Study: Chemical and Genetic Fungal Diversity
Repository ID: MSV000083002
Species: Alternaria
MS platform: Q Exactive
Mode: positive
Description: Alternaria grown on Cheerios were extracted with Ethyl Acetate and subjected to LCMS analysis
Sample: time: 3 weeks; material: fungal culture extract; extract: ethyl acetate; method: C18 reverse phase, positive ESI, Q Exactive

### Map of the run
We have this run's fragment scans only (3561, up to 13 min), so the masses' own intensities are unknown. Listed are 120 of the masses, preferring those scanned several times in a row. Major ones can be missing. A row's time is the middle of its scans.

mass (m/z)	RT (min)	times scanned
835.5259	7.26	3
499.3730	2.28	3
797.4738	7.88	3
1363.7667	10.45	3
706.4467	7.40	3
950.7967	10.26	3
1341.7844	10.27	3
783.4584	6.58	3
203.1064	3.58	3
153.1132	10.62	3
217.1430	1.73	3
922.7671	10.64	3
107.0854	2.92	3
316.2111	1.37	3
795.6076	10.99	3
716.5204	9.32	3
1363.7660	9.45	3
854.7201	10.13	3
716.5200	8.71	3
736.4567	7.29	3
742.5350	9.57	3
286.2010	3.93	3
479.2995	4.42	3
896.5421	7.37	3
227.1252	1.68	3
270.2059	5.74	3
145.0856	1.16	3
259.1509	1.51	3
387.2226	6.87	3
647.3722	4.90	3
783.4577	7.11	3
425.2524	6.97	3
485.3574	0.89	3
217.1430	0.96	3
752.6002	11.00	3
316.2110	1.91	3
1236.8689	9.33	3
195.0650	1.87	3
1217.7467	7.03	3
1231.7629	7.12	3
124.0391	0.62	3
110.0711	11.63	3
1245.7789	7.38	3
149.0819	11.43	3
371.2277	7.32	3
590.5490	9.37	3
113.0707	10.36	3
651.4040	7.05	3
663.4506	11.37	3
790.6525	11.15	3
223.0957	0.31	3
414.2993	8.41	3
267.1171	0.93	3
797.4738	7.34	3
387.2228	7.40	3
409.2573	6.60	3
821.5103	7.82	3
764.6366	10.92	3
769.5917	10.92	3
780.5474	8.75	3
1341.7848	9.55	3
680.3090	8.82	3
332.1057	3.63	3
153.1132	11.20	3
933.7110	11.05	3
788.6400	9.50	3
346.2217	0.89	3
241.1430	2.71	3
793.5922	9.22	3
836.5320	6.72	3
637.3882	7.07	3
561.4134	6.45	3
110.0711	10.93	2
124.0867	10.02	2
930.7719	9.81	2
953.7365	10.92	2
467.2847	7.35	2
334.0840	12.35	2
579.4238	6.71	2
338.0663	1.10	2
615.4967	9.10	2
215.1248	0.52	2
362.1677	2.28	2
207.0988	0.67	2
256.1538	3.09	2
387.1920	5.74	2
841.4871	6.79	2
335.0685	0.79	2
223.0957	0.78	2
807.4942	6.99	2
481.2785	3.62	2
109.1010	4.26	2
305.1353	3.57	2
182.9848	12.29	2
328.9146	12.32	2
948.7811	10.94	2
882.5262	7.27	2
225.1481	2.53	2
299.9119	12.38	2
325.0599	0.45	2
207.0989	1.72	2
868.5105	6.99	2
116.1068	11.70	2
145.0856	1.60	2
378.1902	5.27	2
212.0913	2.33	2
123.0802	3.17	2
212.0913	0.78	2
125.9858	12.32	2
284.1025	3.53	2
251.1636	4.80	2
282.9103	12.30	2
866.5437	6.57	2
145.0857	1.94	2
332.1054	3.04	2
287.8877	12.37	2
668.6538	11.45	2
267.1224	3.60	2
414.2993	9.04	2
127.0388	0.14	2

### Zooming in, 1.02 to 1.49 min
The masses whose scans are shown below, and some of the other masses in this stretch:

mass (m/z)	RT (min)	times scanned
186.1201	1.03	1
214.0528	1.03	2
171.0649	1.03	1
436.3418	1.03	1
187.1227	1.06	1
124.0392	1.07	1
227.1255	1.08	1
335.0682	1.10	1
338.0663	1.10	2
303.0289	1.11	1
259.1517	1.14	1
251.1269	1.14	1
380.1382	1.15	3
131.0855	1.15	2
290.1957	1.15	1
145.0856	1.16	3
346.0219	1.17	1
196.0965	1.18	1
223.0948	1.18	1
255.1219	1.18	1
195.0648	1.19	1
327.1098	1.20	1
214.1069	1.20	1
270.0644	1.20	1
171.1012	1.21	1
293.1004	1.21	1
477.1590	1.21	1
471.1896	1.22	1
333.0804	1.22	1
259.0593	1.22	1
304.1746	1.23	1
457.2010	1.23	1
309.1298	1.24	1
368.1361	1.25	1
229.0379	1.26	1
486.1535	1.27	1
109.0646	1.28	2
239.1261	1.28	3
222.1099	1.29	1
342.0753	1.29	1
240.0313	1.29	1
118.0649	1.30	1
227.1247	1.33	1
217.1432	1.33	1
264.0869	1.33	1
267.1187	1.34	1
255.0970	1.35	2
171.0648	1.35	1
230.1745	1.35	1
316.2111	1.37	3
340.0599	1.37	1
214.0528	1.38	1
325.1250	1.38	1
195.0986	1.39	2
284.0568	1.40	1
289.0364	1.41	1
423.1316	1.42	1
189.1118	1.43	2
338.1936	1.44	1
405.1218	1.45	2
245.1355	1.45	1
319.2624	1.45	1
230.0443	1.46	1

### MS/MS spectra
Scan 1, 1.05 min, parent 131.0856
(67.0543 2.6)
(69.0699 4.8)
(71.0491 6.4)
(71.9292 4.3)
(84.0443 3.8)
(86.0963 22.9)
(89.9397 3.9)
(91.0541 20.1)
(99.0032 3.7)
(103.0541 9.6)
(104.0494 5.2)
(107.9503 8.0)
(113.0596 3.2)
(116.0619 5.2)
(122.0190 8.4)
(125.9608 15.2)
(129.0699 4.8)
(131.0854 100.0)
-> Mass differences fit C2H4 to 103.0541. By mass alone: 129.0699 C10H9+, 103.0541 C8H7+, 91.0541 C7H7+. Often a marker: 91.0541 (benzyl or tropylium); isomers are possible.

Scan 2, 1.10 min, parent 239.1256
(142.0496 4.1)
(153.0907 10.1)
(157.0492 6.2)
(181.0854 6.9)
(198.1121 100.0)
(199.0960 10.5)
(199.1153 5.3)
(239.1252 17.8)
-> Ion formula probably C11H20NaO4+. Another ion of the same compound would help confirm this. Some main peaks are unassigned, so the spectrum may be mixed.

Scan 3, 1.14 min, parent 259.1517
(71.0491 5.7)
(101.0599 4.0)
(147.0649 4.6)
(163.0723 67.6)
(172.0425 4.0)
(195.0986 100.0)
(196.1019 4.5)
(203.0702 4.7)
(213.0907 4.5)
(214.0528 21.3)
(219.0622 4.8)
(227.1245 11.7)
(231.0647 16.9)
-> Likely formula C9H18N6O3 ([M+H]+, ion C9H19N6O3+). This scan alone may not settle the call.
Assigned peaks: 71.0491 C4H7O+ (loss of C5H12N6O2) | 101.0599 C5H9O2+ (loss of C4H10N6O) | 163.0723 C6H7N6+ | 195.0986 C7H11N6O+ | 227.1245 C8H15N6O2+ (loss of CH4O)
Structure candidates for C9H18N6O3 [M+H]+, most likely first: 32% COCNc1nc(NCOC)nc(NCOC)n1 | 17% COCNc1nc(N)nc(N(COC)COC)n1 | 51% other

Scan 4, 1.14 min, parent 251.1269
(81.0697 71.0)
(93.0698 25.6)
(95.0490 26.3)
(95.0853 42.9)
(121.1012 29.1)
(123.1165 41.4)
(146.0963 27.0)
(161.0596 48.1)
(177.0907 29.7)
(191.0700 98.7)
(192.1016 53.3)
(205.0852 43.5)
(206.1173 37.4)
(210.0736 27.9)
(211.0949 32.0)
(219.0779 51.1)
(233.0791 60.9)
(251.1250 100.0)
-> Mass differences fit C2H6O to 205.0852. By mass alone: 146.0963 C10H12N+, 123.1165 C9H15+, 95.0853 C7H11+, 95.0490 C6H7O+, 93.0698 C7H9+, 81.0697 C6H9+.

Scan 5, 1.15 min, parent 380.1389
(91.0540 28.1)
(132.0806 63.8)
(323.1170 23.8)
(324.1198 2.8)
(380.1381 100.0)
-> [M+H]+ of C24H17N3O2, probably Benzomalvin B, CN1C(=O)c2ccccc2-n2c(nc3ccccc3c2=O)C1=Cc1ccccc1.
Assigned peaks: 91.0540 C7H7+ benzyl/tropylium | 132.0806 C9H10N+ | 323.1170 C22H15N2O+ (loss of C2H3NO) | 380.1381 C24H18N3O2+ precursor
Structure candidates for C24H17N3O2 [M+H]+, most likely first: 72% Benzomalvin B, CN1C(=O)c2ccccc2-n2c(nc3ccccc3c2=O)C1=Cc1ccccc1 | 28% other

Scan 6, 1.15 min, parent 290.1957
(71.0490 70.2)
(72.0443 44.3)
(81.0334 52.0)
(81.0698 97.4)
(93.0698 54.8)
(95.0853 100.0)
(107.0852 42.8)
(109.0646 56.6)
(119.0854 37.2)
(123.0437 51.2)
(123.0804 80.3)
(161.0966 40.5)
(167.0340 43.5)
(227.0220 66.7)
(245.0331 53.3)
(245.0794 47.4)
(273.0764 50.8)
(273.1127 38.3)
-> By mass alone: 95.0853 C7H11+, 81.0698 C6H9+, 81.0334 C5H5O+, 72.0443 C3H6NO+, 71.0490 C4H7O+. Candidate ion formulas, none certain: C14H28NO5+, score 0.19.

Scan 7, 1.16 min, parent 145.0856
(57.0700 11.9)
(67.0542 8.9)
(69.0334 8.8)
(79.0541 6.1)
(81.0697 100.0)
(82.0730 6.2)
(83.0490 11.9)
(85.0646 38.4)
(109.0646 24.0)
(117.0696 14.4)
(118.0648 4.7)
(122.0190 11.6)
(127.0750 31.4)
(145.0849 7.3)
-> Likely formula C7H12O3 ([M+H]+, ion C7H13O3+).
Assigned peaks: 57.0700 C4H9+ (loss of C3H4O3) | 67.0542 C5H7+ (loss of C2H6O3) | 69.0334 C4H5O+ (loss of C3H8O2) | 79.0541 C6H7+ | 81.0697 C6H9+ (loss of CH2O2 + H2O) | 83.0490 C5H7O+ (loss of C2H6O2) | 85.0646 C5H9O+ (loss of C2H4O2) | 109.0646 C7H9O+ (loss of 2 H2O) | 127.0750 C7H11O2+ (loss of H2O) | 145.0849 C7H13O3+ precursor

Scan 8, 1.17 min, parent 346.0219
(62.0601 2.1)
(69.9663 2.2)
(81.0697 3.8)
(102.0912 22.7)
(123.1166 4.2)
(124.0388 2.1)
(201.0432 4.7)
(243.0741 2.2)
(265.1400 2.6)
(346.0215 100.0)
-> By mass alone: 124.0388 C6H6NO2+, 123.1166 C9H15+, 102.0912 C5H12NO+, 81.0697 C6H9+, 62.0601 C2H8NO+.

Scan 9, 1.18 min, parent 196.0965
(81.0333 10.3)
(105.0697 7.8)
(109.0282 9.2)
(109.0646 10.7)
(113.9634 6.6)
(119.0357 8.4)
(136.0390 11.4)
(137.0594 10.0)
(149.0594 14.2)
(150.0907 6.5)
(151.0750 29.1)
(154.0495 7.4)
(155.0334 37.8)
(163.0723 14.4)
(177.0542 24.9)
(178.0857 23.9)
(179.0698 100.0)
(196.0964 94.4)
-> Composition C10H14NO3+; not identified further.
Assigned peaks: 81.0333 C5H5O+ (loss of C5H9NO2) | 105.0697 C8H9+ (loss of C2H5NO3) | 109.0282 C6H5O2+ (loss of C4H9NO) | 109.0646 C7H9O+ (loss of C3H5NO2) | 136.0390 C7H6NO2+ (loss of C3H8O) | 137.0594 C8H9O2+ (loss of C2H5NO) | 149.0594 C9H9O2+ (loss of CH5NO) | 150.0907 C9H12NO+ (loss of CH2O2) | 151.0750 C9H11O2+ (loss of CH3NO) | 154.0495 C7H8NO3+ (loss of C3H6) | 178.0857 C10H12NO2+ (loss of H2O) | 179.0698 C10H11O3+ (loss of NH3) | 196.0964 C10H14NO3+ precursor

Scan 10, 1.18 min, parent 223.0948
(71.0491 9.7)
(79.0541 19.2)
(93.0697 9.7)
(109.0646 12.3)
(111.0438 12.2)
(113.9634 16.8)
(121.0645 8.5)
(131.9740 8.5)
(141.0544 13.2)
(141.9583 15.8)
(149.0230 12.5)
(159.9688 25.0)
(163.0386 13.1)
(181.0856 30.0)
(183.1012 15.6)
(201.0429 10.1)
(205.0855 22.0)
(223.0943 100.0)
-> Mass differences fit H2O to 205.0855, C2H2O to 181.0856. By mass alone: 141.0544 C7H9O3+, 121.0645 C8H9O+, 111.0438 C6H7O2+, 109.0646 C7H9O+, 93.0697 C7H9+, 79.0541 C6H7+, 71.0491 C4H7O+.

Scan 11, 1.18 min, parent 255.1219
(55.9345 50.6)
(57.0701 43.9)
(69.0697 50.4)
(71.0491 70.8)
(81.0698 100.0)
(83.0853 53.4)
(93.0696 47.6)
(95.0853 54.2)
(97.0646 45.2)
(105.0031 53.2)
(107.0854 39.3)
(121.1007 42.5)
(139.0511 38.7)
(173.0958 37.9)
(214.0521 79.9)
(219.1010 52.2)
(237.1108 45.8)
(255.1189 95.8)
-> Mass differences fit H2O to 237.1108, 2 H2O to 219.1010, C6H10O5 to 93.0696. By mass alone: 107.0854 C8H11+, 97.0646 C6H9O+, 95.0853 C7H11+, 93.0696 C7H9+, 83.0853 C6H11+, 81.0698 C6H9+, 71.0491 C4H7O+, 69.0697 C5H9+, 57.0701 C4H9+.

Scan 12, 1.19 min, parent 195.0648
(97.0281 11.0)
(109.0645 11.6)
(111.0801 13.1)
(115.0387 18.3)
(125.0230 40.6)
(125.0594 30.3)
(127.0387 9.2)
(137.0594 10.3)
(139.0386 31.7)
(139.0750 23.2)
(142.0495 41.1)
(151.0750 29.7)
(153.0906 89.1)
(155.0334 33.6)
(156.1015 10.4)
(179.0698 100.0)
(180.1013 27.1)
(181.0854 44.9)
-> Likely formula C10H10O4 ([M+H]+, ion C10H11O4+).

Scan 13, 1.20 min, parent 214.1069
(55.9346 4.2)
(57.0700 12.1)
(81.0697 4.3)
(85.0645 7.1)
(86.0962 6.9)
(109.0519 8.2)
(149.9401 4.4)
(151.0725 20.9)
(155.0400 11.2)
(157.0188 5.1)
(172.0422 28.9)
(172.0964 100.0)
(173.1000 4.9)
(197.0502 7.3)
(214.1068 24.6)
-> Likely formula C10H15NO4 ([M+H]+, ion C10H16NO4+).
Assigned peaks: 57.0700 C4H9+ (loss of C6H7NO4) | 81.0697 C6H9+ (loss of C4H7NO4) | 85.0645 C5H9O+ (loss of C5H7NO3) | 86.0962 C5H12N+ (loss of C5H4O4) | 172.0964 C8H14NO3+ (loss of C2H2O) | 214.1068 C10H16NO4+ precursor

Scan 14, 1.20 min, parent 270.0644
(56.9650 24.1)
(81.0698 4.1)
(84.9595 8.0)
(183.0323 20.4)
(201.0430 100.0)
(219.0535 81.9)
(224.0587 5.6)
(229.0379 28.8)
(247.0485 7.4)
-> Reads as calcium adduct ion (CaC10H16NO5+).

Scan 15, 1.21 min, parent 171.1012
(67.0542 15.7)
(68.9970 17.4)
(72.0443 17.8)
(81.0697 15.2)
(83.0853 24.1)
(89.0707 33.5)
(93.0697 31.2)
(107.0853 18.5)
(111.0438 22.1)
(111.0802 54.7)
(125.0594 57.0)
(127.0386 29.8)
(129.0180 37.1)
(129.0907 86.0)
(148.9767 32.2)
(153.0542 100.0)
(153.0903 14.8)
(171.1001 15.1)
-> Likely formula C9H14O3 ([M+H]+, ion C9H15O3+).
Assigned peaks: 67.0542 C5H7+ (loss of C4H8O3) | 68.9970 C3HO2+ (loss of C6H14O) | 81.0697 C6H9+ (loss of C3H6O3) | 83.0853 C6H11+ (loss of C3H4O3) | 93.0697 C7H9+ (loss of C2H6O3) | 107.0853 C8H11+ (loss of CH2O2 + H2O) | 111.0438 C6H7O2+ (loss of C3H8O) | 111.0802 C7H11O+ (loss of C2H4O2) | 125.0594 C7H9O2+ (loss of C2H6O) | 127.0386 C6H7O3+ (loss of C3H8) | 129.0907 C7H13O2+ (loss of C2H2O) | 153.0903 C9H13O2+ (loss of H2O) | 171.1001 C9H15O3+ precursor

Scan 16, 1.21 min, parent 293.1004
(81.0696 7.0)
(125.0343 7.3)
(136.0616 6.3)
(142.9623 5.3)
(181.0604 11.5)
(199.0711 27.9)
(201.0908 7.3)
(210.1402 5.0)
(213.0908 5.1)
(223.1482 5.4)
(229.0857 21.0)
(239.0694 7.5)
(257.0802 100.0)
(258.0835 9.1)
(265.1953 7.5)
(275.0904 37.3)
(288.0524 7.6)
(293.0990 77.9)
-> Mass differences fit H2O to 275.0904, 2 H2O to 257.0802, CH2O2 + H2O to 229.0857. Candidate ion formulas, none certain: C15H17O6+, score 0.74. If right, neutral C15H16O6, [M+H]+. Assuming C15H17O6+: fragment formulas: 275.0904 C15H15O5+, 257.0802 C15H13O4+, 239.0694 C15H11O3+, 229.0857 C14H13O3+, 213.0908 C14H13O2+, 201.0908 C13H13O2+, 81.0696 C6H9+. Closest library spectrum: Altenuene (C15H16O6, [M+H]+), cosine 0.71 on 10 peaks; too weak to name it.

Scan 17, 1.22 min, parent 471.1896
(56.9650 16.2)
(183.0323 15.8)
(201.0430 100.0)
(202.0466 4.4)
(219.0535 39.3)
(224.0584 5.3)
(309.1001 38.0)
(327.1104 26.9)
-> Candidate ion formulas, none certain: C20H31N4O7S+, score 0.15.

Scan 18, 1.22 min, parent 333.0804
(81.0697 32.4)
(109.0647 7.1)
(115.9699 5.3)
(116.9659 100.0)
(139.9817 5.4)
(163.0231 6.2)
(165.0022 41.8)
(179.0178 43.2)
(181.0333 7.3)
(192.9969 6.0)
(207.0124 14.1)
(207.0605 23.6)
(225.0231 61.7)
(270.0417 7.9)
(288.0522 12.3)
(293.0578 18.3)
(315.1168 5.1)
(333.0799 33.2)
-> By mass alone: 109.0647 C7H9O+, 81.0697 C6H9+.

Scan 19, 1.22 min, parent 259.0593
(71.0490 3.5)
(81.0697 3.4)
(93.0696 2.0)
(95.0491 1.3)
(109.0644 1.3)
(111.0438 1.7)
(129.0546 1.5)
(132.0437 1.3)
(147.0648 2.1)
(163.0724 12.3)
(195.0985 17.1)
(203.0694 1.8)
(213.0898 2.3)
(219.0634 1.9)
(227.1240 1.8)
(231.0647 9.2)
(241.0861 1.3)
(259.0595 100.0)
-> Ion formula probably C14H11O5+.

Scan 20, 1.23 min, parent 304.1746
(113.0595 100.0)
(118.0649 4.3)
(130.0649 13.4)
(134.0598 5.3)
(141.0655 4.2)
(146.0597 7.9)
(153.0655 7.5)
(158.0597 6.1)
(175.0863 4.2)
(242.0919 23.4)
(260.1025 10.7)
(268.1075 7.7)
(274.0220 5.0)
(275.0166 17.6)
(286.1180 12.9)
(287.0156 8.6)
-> [M+NH4]+ of C14H22O6; best candidate, uncertain: C=C(C)C(=O)OCCOCCOCCOC(=O)C(=C)C. Likely class: Carboxylic acids and derivatives.
Assigned peaks: 113.0595 C6H9O2+ (loss of C8H17NO4) | 158.0597 C10H8NO+
Structure candidates for C14H22O6 [M+NH4]+, most likely first: 69% C=C(C)C(=O)OCCOCCOCCOC(=O)C(=C)C | 31% other

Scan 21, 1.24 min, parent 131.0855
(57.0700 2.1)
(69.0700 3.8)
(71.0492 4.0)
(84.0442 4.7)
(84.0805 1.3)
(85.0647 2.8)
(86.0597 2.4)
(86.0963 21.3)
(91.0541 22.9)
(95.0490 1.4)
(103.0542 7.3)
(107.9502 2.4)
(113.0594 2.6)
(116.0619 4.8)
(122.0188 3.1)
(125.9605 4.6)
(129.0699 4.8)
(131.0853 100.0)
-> Mass differences fit C2H4 to 103.0542. By mass alone: 129.0699 C10H9+, 103.0542 C8H7+, 91.0541 C7H7+. Often a marker: 91.0541 (benzyl or tropylium); isomers are possible.

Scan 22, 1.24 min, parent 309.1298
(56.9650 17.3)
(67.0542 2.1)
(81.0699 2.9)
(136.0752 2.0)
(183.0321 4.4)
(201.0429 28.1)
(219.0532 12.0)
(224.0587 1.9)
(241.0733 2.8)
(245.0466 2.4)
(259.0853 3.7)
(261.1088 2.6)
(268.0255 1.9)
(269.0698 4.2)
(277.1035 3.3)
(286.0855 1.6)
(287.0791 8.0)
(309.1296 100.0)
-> Ion formula probably C14H22NaO6+. This scan alone may not settle the call.

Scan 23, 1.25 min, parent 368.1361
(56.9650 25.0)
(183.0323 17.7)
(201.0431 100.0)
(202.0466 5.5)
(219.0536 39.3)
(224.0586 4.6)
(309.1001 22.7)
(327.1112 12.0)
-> No annotation.

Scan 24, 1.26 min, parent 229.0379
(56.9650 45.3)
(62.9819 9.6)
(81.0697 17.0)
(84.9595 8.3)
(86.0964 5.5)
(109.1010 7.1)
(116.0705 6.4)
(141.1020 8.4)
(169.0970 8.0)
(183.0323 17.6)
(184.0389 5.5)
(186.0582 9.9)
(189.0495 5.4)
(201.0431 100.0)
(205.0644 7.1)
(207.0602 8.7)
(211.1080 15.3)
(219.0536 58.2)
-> Mass differences fit CO to 201.0431, CH2O2 to 183.0323. By mass alone: 81.0697 C6H9+.

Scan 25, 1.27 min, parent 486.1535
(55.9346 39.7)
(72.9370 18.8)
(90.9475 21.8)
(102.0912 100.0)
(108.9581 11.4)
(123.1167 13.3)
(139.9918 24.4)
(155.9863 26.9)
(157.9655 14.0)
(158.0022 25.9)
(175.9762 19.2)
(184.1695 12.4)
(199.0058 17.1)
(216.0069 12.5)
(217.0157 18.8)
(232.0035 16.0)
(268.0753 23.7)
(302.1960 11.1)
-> By mass alone: 123.1167 C9H15+, 102.0912 C5H12NO+.

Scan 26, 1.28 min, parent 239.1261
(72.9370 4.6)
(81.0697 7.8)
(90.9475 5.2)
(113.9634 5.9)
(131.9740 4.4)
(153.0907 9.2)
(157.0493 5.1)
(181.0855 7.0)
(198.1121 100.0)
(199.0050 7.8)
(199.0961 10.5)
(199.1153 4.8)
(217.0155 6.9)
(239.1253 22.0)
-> Likely formula C13H18O4 ([M+H]+, ion C13H19O4+). Some main peaks are unassigned, so the spectrum may be mixed.

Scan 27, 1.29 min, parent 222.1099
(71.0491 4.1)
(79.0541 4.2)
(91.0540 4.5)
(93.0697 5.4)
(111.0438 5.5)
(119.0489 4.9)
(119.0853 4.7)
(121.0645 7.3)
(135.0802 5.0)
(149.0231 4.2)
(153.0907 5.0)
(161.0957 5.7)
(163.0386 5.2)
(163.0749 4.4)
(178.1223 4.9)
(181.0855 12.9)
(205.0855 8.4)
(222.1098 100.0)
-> By mass alone: 111.0438 C6H7O2+, 93.0697 C7H9+, 79.0541 C6H7+, 71.0491 C4H7O+.

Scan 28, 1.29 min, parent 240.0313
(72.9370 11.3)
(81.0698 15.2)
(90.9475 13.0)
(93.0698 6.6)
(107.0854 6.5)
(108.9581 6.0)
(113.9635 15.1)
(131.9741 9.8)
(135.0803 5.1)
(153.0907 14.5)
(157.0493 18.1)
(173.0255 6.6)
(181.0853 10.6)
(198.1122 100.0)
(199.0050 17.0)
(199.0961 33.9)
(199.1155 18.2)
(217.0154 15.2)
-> By mass alone: 93.0698 C7H9+, 81.0698 C6H9+.

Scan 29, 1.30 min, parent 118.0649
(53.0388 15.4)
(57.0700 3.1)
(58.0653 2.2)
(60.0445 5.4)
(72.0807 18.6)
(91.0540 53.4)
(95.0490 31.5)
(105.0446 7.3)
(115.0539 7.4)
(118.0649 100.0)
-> Composition C8H8N+; not identified further.

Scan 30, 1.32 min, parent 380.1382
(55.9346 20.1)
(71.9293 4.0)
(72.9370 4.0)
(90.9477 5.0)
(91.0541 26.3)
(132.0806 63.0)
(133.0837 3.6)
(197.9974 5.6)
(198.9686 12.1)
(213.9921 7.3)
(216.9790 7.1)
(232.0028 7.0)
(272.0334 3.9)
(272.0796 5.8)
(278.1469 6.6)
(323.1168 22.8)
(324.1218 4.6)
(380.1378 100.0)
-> Best structure, with high confidence: Benzomalvin B, CN1C(=O)c2ccccc2-n2c(nc3ccccc3c2=O)C1=Cc1ccccc1 (C24H17N3O2, [M+H]+). Likely class: Pyrimidodiazepines.
Assigned peaks: 91.0541 C7H7+ benzyl/tropylium | 132.0806 C9H10N+ | 323.1168 C22H15N2O+ (loss of C2H3NO) | 380.1378 C24H18N3O2+ precursor
Structure candidates for C24H17N3O2 [M+H]+, most likely first: 92% Benzomalvin B, CN1C(=O)c2ccccc2-n2c(nc3ccccc3c2=O)C1=Cc1ccccc1 | 8% other

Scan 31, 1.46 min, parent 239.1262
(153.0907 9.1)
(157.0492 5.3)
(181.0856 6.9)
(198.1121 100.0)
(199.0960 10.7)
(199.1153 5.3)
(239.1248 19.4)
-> Likely formula C13H18O4 ([M+H]+, ion C13H19O4+). Some main peaks are unassigned, so the spectrum may be mixed.

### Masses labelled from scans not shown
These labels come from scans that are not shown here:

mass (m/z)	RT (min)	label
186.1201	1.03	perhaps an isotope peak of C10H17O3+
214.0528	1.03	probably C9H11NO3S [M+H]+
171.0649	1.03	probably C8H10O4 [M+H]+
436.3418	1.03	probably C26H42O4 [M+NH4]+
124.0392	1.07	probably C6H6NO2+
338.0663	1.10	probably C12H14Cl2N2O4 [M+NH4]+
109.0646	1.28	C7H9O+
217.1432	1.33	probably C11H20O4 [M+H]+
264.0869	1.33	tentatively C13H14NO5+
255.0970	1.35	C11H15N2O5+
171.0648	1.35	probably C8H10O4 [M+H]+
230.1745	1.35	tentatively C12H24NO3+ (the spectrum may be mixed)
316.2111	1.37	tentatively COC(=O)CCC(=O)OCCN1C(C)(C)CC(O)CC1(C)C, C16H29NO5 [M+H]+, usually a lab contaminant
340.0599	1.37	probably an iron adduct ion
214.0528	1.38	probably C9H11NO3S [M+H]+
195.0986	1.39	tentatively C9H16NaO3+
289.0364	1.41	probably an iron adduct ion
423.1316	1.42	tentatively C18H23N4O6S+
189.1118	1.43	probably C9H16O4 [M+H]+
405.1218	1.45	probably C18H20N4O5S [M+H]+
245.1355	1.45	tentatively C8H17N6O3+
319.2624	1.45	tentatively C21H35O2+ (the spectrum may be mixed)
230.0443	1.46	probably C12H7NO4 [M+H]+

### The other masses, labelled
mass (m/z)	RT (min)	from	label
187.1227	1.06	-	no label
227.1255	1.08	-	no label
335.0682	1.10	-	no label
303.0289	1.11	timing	probably [M+H-H2O]+ of the molecule that gives 338.0663 (C12H14Cl2N2O4)
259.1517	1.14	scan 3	probably C9H18N6O3 [M+H]+
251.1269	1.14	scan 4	no label
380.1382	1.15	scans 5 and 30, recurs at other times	likely Benzomalvin B, C24H17N3O2 [M+H]+ (perhaps background, or a peak's tail)
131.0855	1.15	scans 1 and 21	no label
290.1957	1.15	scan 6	no label
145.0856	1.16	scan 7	probably C7H12O3 [M+H]+
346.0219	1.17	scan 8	no label
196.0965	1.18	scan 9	C10H14NO3+
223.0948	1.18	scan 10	no label
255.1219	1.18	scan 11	no label
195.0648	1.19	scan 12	probably C10H10O4 [M+H]+
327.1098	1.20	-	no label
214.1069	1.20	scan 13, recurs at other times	probably C10H15NO4 [M+H]+ (perhaps background, or a peak's tail)
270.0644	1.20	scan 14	probably a calcium adduct ion
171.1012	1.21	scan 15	probably C9H14O3 [M+H]+
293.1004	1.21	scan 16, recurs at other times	no label (perhaps background, or a peak's tail)
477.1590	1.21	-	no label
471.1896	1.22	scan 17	no label
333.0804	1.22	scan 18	no label
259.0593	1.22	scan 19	tentatively C14H11O5+
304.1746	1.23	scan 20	tentatively C=C(C)C(=O)OCCOCCOCCOC(=O)C(=C)C, C14H22O6 [M+NH4]+, usually a lab contaminant
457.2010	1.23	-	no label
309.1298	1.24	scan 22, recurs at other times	tentatively C14H22NaO6+ (perhaps background, or a peak's tail)
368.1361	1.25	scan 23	no label
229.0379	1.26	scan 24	no label
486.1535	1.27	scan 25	no label
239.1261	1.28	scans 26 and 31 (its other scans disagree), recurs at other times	probably C13H18O4 [M+H]+ (the spectrum may be mixed) (perhaps background, or a peak's tail)
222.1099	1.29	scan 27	no label
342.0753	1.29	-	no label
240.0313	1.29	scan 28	no label
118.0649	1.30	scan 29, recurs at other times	probably C8H8N+ (perhaps background, or a peak's tail)
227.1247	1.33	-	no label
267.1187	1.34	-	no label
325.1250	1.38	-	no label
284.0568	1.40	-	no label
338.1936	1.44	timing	probably [M+Na]+ of the molecule that gives 316.2111 (tentatively COC(=O)CCC(=O)OCCN1C(C)(C)CC(O)CC1(C)C), usually a lab contaminant

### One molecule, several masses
- At 1.10 min, 2 masses probably come from one molecule, C12H14Cl2N2O4: 338.0663 [M+NH4]+ and 303.0289 [M+H-H2O]+.
- At 1.37 min, 2 masses probably come from one molecule, tentatively COC(=O)CCC(=O)OCCN1C(C)(C)CC(O)CC1(C)C (C16H29NO5), usually a lab contaminant: 316.2111 [M+H]+ and 338.1936 [M+Na]+.